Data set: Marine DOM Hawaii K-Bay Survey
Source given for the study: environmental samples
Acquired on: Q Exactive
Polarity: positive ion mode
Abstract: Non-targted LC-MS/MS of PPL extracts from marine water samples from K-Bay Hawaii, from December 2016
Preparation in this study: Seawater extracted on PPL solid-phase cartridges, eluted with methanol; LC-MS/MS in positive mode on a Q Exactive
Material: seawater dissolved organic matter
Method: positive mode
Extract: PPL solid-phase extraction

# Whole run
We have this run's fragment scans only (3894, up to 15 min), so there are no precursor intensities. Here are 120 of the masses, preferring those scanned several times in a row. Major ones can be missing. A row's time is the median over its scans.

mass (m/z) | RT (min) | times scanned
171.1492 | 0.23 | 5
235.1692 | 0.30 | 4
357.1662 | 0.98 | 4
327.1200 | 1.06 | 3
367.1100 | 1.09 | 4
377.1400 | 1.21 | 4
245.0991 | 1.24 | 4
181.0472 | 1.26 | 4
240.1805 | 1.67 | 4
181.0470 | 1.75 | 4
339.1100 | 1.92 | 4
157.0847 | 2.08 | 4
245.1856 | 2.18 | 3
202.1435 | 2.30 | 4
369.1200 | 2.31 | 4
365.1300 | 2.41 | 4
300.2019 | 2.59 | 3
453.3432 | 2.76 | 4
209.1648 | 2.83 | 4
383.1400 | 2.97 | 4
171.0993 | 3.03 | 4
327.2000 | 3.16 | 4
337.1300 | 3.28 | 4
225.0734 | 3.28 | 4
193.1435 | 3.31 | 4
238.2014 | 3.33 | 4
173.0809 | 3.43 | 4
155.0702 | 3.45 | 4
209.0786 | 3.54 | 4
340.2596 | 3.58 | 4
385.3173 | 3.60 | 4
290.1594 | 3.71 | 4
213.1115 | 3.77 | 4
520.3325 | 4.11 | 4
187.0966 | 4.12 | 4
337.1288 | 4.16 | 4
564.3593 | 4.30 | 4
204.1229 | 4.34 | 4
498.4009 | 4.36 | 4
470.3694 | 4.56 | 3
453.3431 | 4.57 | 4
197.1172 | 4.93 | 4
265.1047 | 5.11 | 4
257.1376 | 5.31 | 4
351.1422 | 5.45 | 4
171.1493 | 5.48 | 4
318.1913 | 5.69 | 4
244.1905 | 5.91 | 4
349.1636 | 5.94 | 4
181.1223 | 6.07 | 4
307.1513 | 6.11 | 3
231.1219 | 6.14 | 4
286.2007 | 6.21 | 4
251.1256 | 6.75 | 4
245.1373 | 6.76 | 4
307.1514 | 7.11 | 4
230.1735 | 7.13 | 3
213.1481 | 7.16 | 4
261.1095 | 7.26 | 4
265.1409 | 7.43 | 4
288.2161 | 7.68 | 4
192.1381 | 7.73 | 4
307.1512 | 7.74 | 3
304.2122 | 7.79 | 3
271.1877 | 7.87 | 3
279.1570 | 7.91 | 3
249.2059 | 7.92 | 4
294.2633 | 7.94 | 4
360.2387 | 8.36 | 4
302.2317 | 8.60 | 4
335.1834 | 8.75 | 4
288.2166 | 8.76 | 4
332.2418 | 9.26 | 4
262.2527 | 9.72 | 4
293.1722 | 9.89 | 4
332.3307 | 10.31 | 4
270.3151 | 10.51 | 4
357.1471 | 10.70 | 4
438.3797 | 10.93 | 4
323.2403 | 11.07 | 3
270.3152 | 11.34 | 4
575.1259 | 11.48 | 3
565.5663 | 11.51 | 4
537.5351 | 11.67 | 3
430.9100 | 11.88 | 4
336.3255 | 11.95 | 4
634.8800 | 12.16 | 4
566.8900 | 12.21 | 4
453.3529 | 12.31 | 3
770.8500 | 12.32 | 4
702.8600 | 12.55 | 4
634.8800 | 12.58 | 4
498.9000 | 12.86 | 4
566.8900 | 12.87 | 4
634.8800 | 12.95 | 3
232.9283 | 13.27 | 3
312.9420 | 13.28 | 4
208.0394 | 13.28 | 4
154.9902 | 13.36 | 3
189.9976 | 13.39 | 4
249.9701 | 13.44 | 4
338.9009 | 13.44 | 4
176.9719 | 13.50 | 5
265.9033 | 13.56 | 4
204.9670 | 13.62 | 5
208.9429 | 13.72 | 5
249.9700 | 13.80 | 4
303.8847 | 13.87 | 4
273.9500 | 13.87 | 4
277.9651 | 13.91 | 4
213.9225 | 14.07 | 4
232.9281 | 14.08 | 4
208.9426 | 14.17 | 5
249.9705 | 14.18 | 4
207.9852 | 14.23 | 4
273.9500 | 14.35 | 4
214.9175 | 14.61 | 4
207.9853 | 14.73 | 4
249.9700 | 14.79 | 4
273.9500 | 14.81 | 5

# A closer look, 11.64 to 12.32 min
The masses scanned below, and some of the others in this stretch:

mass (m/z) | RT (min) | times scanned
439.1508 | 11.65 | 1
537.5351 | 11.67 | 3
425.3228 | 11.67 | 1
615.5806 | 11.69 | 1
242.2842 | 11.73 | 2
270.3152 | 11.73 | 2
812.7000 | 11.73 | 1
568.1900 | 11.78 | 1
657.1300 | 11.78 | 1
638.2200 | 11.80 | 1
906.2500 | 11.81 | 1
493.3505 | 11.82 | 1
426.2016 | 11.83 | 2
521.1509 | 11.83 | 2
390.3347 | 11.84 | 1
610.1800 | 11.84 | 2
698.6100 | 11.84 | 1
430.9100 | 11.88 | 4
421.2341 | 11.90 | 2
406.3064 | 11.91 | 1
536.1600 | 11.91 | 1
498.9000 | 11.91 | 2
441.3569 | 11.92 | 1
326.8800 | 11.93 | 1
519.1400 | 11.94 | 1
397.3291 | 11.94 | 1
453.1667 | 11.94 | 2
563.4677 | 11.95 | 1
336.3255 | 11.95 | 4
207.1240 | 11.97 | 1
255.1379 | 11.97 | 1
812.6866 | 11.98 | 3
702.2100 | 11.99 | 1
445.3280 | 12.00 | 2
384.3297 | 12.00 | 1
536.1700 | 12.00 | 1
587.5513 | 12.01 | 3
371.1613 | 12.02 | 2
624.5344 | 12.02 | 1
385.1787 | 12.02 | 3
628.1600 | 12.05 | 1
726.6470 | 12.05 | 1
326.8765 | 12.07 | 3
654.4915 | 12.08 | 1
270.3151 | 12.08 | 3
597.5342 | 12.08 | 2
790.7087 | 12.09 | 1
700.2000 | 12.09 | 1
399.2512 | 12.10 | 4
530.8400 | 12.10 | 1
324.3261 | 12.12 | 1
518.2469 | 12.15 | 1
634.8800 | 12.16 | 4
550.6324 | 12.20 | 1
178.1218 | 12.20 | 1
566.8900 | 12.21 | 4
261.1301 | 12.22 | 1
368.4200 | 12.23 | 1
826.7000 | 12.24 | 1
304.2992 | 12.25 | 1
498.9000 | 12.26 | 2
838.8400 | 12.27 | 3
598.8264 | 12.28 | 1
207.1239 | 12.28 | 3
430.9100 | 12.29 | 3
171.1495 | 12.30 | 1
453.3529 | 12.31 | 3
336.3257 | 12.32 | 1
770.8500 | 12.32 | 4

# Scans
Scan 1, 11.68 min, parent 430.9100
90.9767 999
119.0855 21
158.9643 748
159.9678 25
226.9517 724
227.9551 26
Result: Likely salt cluster ion. Estimated probability 0.80.

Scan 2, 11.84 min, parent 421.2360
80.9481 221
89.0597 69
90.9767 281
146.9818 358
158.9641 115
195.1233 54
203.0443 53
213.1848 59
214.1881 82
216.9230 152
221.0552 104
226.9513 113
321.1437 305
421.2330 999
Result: [M+Na]+ of C18H39O7P; best candidate, uncertain: Tri(butoxyethyl)phosphate, CCCCOCCOP(=O)(OCCOCCCC)OCCOCCCC.

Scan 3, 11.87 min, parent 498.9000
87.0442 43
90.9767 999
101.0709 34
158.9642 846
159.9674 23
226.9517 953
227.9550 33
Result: Likely salt cluster ion. Estimated probability 0.96.

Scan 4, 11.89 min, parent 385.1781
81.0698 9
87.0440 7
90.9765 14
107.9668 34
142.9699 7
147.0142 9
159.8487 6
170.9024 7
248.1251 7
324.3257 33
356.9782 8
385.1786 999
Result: By mass alone: 87.0440 C4H7O2+, 81.0698 C6H9+.

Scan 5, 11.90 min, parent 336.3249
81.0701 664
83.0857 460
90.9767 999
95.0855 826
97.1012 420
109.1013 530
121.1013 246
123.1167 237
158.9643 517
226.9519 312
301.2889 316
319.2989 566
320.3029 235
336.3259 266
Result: Composition C22H42NO+; not identified further. Estimated probability 0.97.
Peak formulas, by exact mass:
m/z 81.0701 C6H9+
m/z 83.0857 C6H11+
m/z 95.0855 C7H11+
m/z 97.1012 C7H13+
m/z 109.1013 C8H13+
m/z 121.1013 C9H13+
m/z 123.1167 C9H15+
m/z 301.2889 C22H37+
m/z 319.2989 C22H39O+
m/z 336.3259 C22H42NO+ (precursor)

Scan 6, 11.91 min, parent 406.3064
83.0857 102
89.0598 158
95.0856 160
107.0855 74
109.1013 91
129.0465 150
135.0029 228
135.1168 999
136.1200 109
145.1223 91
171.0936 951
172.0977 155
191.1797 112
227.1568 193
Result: Ranked ion formulas (unconfirmed): C21H45NO4P+ 0.23. By mass alone: 135.1168 C10H15+, 109.1013 C8H13+, 107.0855 C8H11+, 95.0856 C7H11+, 89.0598 C4H9O2+, 83.0857 C6H11+. Possible markers: 89.0598 (polyethylene glycol unit).

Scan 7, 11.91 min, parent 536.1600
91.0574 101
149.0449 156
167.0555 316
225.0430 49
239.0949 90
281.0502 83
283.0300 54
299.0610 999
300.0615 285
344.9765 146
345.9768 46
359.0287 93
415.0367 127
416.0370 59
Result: Likely siloxane background ion. Estimated probability 0.95.

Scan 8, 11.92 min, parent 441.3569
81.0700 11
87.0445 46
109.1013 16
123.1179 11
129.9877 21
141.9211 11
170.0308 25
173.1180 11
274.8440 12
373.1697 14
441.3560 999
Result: Best ion formula, uncertain: C24H50NaO5+. Another ion of the same compound would help confirm this. Estimated probability 0.57.
Peak formulas, by exact mass:
m/z 81.0700 C6H9+
m/z 87.0445 C4H7O2+
m/z 109.1013 C8H13+
m/z 123.1179 C9H15+
m/z 173.1180 C9H17O3+
m/z 441.3560 C24H50NaO5+ (precursor)

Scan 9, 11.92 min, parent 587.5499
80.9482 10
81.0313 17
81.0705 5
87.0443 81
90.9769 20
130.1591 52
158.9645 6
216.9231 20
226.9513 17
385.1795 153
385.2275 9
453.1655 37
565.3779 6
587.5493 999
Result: By mass alone: 130.1591 C8H20N+, 87.0443 C4H7O2+.

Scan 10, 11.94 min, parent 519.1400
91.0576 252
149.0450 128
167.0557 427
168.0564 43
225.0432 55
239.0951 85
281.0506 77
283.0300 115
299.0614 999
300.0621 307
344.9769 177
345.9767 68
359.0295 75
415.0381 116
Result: Likely siloxane background ion. Estimated probability 0.95.

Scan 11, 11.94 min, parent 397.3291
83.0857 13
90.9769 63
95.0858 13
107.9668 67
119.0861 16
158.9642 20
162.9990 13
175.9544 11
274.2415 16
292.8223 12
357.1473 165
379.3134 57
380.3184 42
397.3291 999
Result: By mass alone: 119.0861 C9H11+, 95.0858 C7H11+, 83.0857 C6H11+.

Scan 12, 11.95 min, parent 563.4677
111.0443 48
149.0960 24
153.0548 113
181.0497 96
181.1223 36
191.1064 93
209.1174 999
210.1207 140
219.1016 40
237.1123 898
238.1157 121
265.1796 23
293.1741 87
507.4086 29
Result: Composition C35H63O5+; not identified further. Estimated probability 0.98.
Peak formulas, by exact mass:
m/z 111.0443 C6H7O2+
m/z 153.0548 C8H9O3+
m/z 181.0497 C9H9O4+
m/z 191.1064 C12H15O2+
m/z 209.1174 C12H17O3+
m/z 237.1123 C13H17O4+
m/z 293.1741 C17H25O4+

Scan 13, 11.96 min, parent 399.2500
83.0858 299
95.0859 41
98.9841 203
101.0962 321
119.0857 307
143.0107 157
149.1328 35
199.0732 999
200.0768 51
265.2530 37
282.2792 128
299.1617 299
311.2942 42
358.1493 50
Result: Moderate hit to Tri(butoxyethyl)phosphate, CCCCOCCOP(=O)(OCCOCCCC)OCCOCCCC; C18H39O7P as [M+H]+. The formula is firmer than the structure. Class: Organic acids and derivatives > Organic phosphoric acids and derivatives.
Peak formulas, by exact mass:
m/z 83.0858 C6H11+
m/z 98.9841 H4O4P+
m/z 101.0962 C6H13O+
m/z 143.0107 C2H8O5P+
m/z 199.0732 C6H16O5P+
m/z 299.1617 C12H28O6P+

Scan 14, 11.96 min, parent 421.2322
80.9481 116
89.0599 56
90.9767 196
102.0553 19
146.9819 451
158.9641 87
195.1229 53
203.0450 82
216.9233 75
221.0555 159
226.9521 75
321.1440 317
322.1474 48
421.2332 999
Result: Likely formula C18H39O7P ([M+Na]+, ion C18H39NaO7P+). Estimated probability 0.93. Likely class: Organic phosphoric acids and derivatives.
Peak formulas, by exact mass:
m/z 89.0599 C4H9O2+
m/z 146.9819 C2H5NaO4P+
m/z 203.0450 C6H13NaO4P+
m/z 221.0555 C6H15NaO5P+
m/z 321.1440 C12H27NaO6P+
m/z 421.2332 C18H39NaO7P+ (precursor)
Chance of each structure for C18H39O7P [M+Na]+:
Tri(butoxyethyl)phosphate, CCCCOCCOP(=O)(OCCOCCCC)OCCOCCCC, p=0.16
something else, p=0.84

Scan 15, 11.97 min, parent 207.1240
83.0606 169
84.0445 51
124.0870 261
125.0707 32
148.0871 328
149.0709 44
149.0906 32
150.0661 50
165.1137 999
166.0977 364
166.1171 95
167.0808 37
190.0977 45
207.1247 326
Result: Composition C10H15N4O+; not identified further. Estimated probability 1.00.
Peak formulas, by exact mass:
m/z 83.0606 C4H7N2+
m/z 84.0445 C4H6NO+
m/z 124.0870 C6H10N3+
m/z 148.0871 C8H10N3+
m/z 149.0709 C8H9N2O+
m/z 150.0661 C7H8N3O+
m/z 165.1137 C8H13N4+
m/z 166.0977 C8H12N3O+
m/z 190.0977 C10H12N3O+
m/z 207.1247 C10H15N4O+ (precursor)

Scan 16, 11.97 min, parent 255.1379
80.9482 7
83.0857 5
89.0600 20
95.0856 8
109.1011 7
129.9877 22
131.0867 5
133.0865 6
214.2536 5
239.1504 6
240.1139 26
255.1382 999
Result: By mass alone: 133.0865 C6H13O3+, 109.1011 C8H13+, 95.0856 C7H11+, 89.0600 C4H9O2+, 83.0857 C6H11+. Possible markers: 133.0865 (polyethylene glycol unit), 89.0600 (polyethylene glycol unit).

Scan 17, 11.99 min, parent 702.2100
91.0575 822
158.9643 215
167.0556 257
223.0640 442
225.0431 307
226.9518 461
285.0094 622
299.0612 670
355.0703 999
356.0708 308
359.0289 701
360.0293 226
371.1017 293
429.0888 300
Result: Likely siloxane background ion. Estimated probability 0.95.

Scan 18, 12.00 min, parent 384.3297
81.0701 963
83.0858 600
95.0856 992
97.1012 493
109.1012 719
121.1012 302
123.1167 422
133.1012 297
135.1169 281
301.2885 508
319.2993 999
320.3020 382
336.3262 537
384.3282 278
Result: Likely formula C23H45NOS ([M+H]+, ion C23H46NOS+). Estimated probability 0.84.
Peak formulas, by exact mass:
m/z 81.0701 C6H9+
m/z 83.0858 C6H11+
m/z 95.0856 C7H11+
m/z 97.1012 C7H13+
m/z 109.1012 C8H13+
m/z 121.1012 C9H13+
m/z 123.1167 C9H15+
m/z 133.1012 C10H13+
m/z 135.1169 C10H15+
m/z 301.2885 C22H37+
m/z 319.2993 C22H39O+
m/z 336.3262 C22H42NO+
m/z 384.3282 C23H46NOS+ (precursor)

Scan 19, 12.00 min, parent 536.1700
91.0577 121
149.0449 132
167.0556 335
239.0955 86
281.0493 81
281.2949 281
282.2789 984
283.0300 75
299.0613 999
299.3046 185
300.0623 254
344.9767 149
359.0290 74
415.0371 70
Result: Likely siloxane background ion. Estimated probability 0.95.

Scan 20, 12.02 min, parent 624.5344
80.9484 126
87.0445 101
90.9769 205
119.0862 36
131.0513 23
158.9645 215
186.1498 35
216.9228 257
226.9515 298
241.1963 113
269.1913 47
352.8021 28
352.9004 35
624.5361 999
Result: Likely inorganic or metal-containing ion. Estimated probability 0.80.

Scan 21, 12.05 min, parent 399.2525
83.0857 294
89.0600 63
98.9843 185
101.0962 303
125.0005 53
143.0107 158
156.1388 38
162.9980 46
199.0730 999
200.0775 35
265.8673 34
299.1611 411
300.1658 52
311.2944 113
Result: Level 3: C18H39O7P | [M+H]+ | Tri(butoxyethyl)phosphate or isomer | CCCCOCCOP(=O)(OCCOCCCC)OCCOCCCC. (Organic phosphoric acids and derivatives).
Peak formulas, by exact mass:
m/z 83.0857 C6H11+
m/z 98.9843 H4O4P+
m/z 101.0962 C6H13O+
m/z 125.0005 C2H6O4P+
m/z 143.0107 C2H8O5P+
m/z 199.0730 C6H16O5P+
m/z 299.1611 C12H28O6P+

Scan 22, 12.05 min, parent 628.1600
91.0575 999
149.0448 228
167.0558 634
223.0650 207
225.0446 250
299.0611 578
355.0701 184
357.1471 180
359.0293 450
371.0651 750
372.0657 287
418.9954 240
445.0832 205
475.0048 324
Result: Likely siloxane background ion. Estimated probability 0.95.

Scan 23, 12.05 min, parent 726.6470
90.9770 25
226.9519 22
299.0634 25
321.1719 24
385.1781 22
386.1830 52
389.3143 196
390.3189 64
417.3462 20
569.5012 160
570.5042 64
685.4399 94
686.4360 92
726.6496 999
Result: Unassigned.

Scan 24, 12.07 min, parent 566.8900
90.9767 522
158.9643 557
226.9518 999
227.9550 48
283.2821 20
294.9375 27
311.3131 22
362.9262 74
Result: Likely salt cluster ion. Estimated probability 0.80.

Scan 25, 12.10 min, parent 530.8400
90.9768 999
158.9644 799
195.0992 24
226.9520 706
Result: Probably not a sample metabolite as such: salt cluster ion, C5H9O12Cl2Na7K+. Estimated probability 0.85.

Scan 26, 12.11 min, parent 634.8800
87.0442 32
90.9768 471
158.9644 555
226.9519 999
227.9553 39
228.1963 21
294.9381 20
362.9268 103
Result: Likely salt cluster ion. Estimated probability 0.80.

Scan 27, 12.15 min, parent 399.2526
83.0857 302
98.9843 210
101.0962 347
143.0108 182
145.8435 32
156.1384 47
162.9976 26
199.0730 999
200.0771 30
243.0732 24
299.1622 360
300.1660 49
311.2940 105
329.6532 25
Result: [M+H]+ of C18H39O7P. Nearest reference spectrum Tri(butoxyethyl)phosphate, CCCCOCCOP(=O)(OCCOCCCC)OCCOCCCC; the fit is partial, so an isomer is as likely. (Organic phosphoric acids and derivatives).
Peak formulas, by exact mass:
m/z 83.0857 C6H11+
m/z 98.9843 H4O4P+
m/z 101.0962 C6H13O+
m/z 143.0108 C2H8O5P+
m/z 199.0730 C6H16O5P+
m/z 299.1622 C12H28O6P+

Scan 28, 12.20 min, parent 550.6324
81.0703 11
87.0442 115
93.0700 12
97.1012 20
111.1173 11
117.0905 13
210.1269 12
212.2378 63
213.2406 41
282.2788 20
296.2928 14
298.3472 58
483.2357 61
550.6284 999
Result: By mass alone: 111.1173 C8H15+, 97.1012 C7H13+, 93.0700 C7H9+, 87.0442 C4H7O2+, 81.0703 C6H9+.

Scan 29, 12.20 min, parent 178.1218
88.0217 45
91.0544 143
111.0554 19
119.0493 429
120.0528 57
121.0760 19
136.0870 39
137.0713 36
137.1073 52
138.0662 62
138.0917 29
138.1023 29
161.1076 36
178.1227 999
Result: Composition C11H16NO+; not identified further. Estimated probability 0.96.
Peak formulas, by exact mass:
m/z 91.0544 C7H7+
m/z 119.0493 C8H7O+
m/z 138.0917 C8H12NO+
m/z 178.1227 C11H16NO+ (precursor)

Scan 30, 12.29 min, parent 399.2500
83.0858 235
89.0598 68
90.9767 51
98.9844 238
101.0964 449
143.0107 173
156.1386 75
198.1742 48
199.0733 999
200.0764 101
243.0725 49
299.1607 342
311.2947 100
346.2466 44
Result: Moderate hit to Tri(butoxyethyl)phosphate, O(CCCC)CCOP(=O)(OCCOCCCC)OCCOCCCC; C18H39O7P as [M+H]+. The formula is firmer than the structure.
Peak formulas, by exact mass:
m/z 83.0858 C6H11+
m/z 98.9844 H4O4P+
m/z 101.0964 C6H13O+
m/z 143.0107 C2H8O5P+
m/z 199.0733 C6H16O5P+
m/z 299.1607 C12H28O6P+

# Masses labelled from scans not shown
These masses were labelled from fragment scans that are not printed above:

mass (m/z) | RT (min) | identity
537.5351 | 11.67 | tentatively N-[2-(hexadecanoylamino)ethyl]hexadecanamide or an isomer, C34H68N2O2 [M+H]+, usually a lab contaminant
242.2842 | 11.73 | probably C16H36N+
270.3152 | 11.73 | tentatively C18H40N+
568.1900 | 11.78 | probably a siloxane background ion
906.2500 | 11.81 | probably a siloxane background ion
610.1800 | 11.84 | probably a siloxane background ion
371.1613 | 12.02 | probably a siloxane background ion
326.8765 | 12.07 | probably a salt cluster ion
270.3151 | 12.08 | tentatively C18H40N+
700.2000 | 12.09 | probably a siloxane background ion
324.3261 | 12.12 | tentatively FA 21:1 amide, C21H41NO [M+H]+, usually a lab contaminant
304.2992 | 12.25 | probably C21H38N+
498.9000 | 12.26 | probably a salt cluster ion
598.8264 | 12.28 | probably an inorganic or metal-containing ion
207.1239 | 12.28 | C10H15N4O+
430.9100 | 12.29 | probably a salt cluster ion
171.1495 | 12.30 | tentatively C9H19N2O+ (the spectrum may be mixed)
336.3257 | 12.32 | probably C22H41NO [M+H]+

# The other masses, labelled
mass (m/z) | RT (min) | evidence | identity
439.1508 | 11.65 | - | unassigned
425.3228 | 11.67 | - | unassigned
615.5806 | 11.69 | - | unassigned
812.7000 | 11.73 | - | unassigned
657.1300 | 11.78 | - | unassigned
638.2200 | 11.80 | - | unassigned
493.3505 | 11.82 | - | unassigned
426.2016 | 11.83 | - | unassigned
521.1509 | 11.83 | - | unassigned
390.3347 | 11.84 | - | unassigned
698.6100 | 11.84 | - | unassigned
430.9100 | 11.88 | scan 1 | probably a salt cluster ion
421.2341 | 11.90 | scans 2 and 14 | tentatively Tri(butoxyethyl)phosphate, C18H39O7P [M+Na]+, usually a lab contaminant
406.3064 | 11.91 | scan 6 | unassigned
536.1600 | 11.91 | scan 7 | probably a siloxane background ion
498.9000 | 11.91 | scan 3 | probably a salt cluster ion
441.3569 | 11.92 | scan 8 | tentatively C24H50NaO5+
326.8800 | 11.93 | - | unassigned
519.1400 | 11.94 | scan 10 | probably a siloxane background ion
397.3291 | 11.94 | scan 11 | unassigned
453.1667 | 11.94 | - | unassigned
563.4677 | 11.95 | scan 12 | C35H63O5+
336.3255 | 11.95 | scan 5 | C22H42NO+
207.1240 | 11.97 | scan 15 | C10H15N4O+
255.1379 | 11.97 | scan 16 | unassigned
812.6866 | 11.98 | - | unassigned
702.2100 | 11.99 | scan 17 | probably a siloxane background ion
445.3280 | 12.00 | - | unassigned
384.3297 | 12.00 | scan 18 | probably C23H45NOS [M+H]+
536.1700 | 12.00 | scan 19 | probably a siloxane background ion
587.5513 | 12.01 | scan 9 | unassigned
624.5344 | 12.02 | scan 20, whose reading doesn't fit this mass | unassigned
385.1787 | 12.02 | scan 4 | unassigned
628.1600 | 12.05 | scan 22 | probably a siloxane background ion
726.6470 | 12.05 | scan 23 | unassigned
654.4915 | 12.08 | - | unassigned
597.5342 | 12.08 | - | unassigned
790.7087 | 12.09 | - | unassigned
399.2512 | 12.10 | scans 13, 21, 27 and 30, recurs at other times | tentatively Tri(butoxyethyl)phosphate or an isomer, C18H39O7P [M+H]+, usually a lab contaminant (perhaps background, or a peak's tail)
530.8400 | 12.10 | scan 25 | probably a salt cluster ion
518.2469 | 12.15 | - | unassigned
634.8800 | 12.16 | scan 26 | probably a salt cluster ion
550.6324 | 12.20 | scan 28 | unassigned
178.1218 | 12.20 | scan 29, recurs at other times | C11H16NO+ (perhaps background, or a peak's tail)
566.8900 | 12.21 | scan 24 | probably a salt cluster ion
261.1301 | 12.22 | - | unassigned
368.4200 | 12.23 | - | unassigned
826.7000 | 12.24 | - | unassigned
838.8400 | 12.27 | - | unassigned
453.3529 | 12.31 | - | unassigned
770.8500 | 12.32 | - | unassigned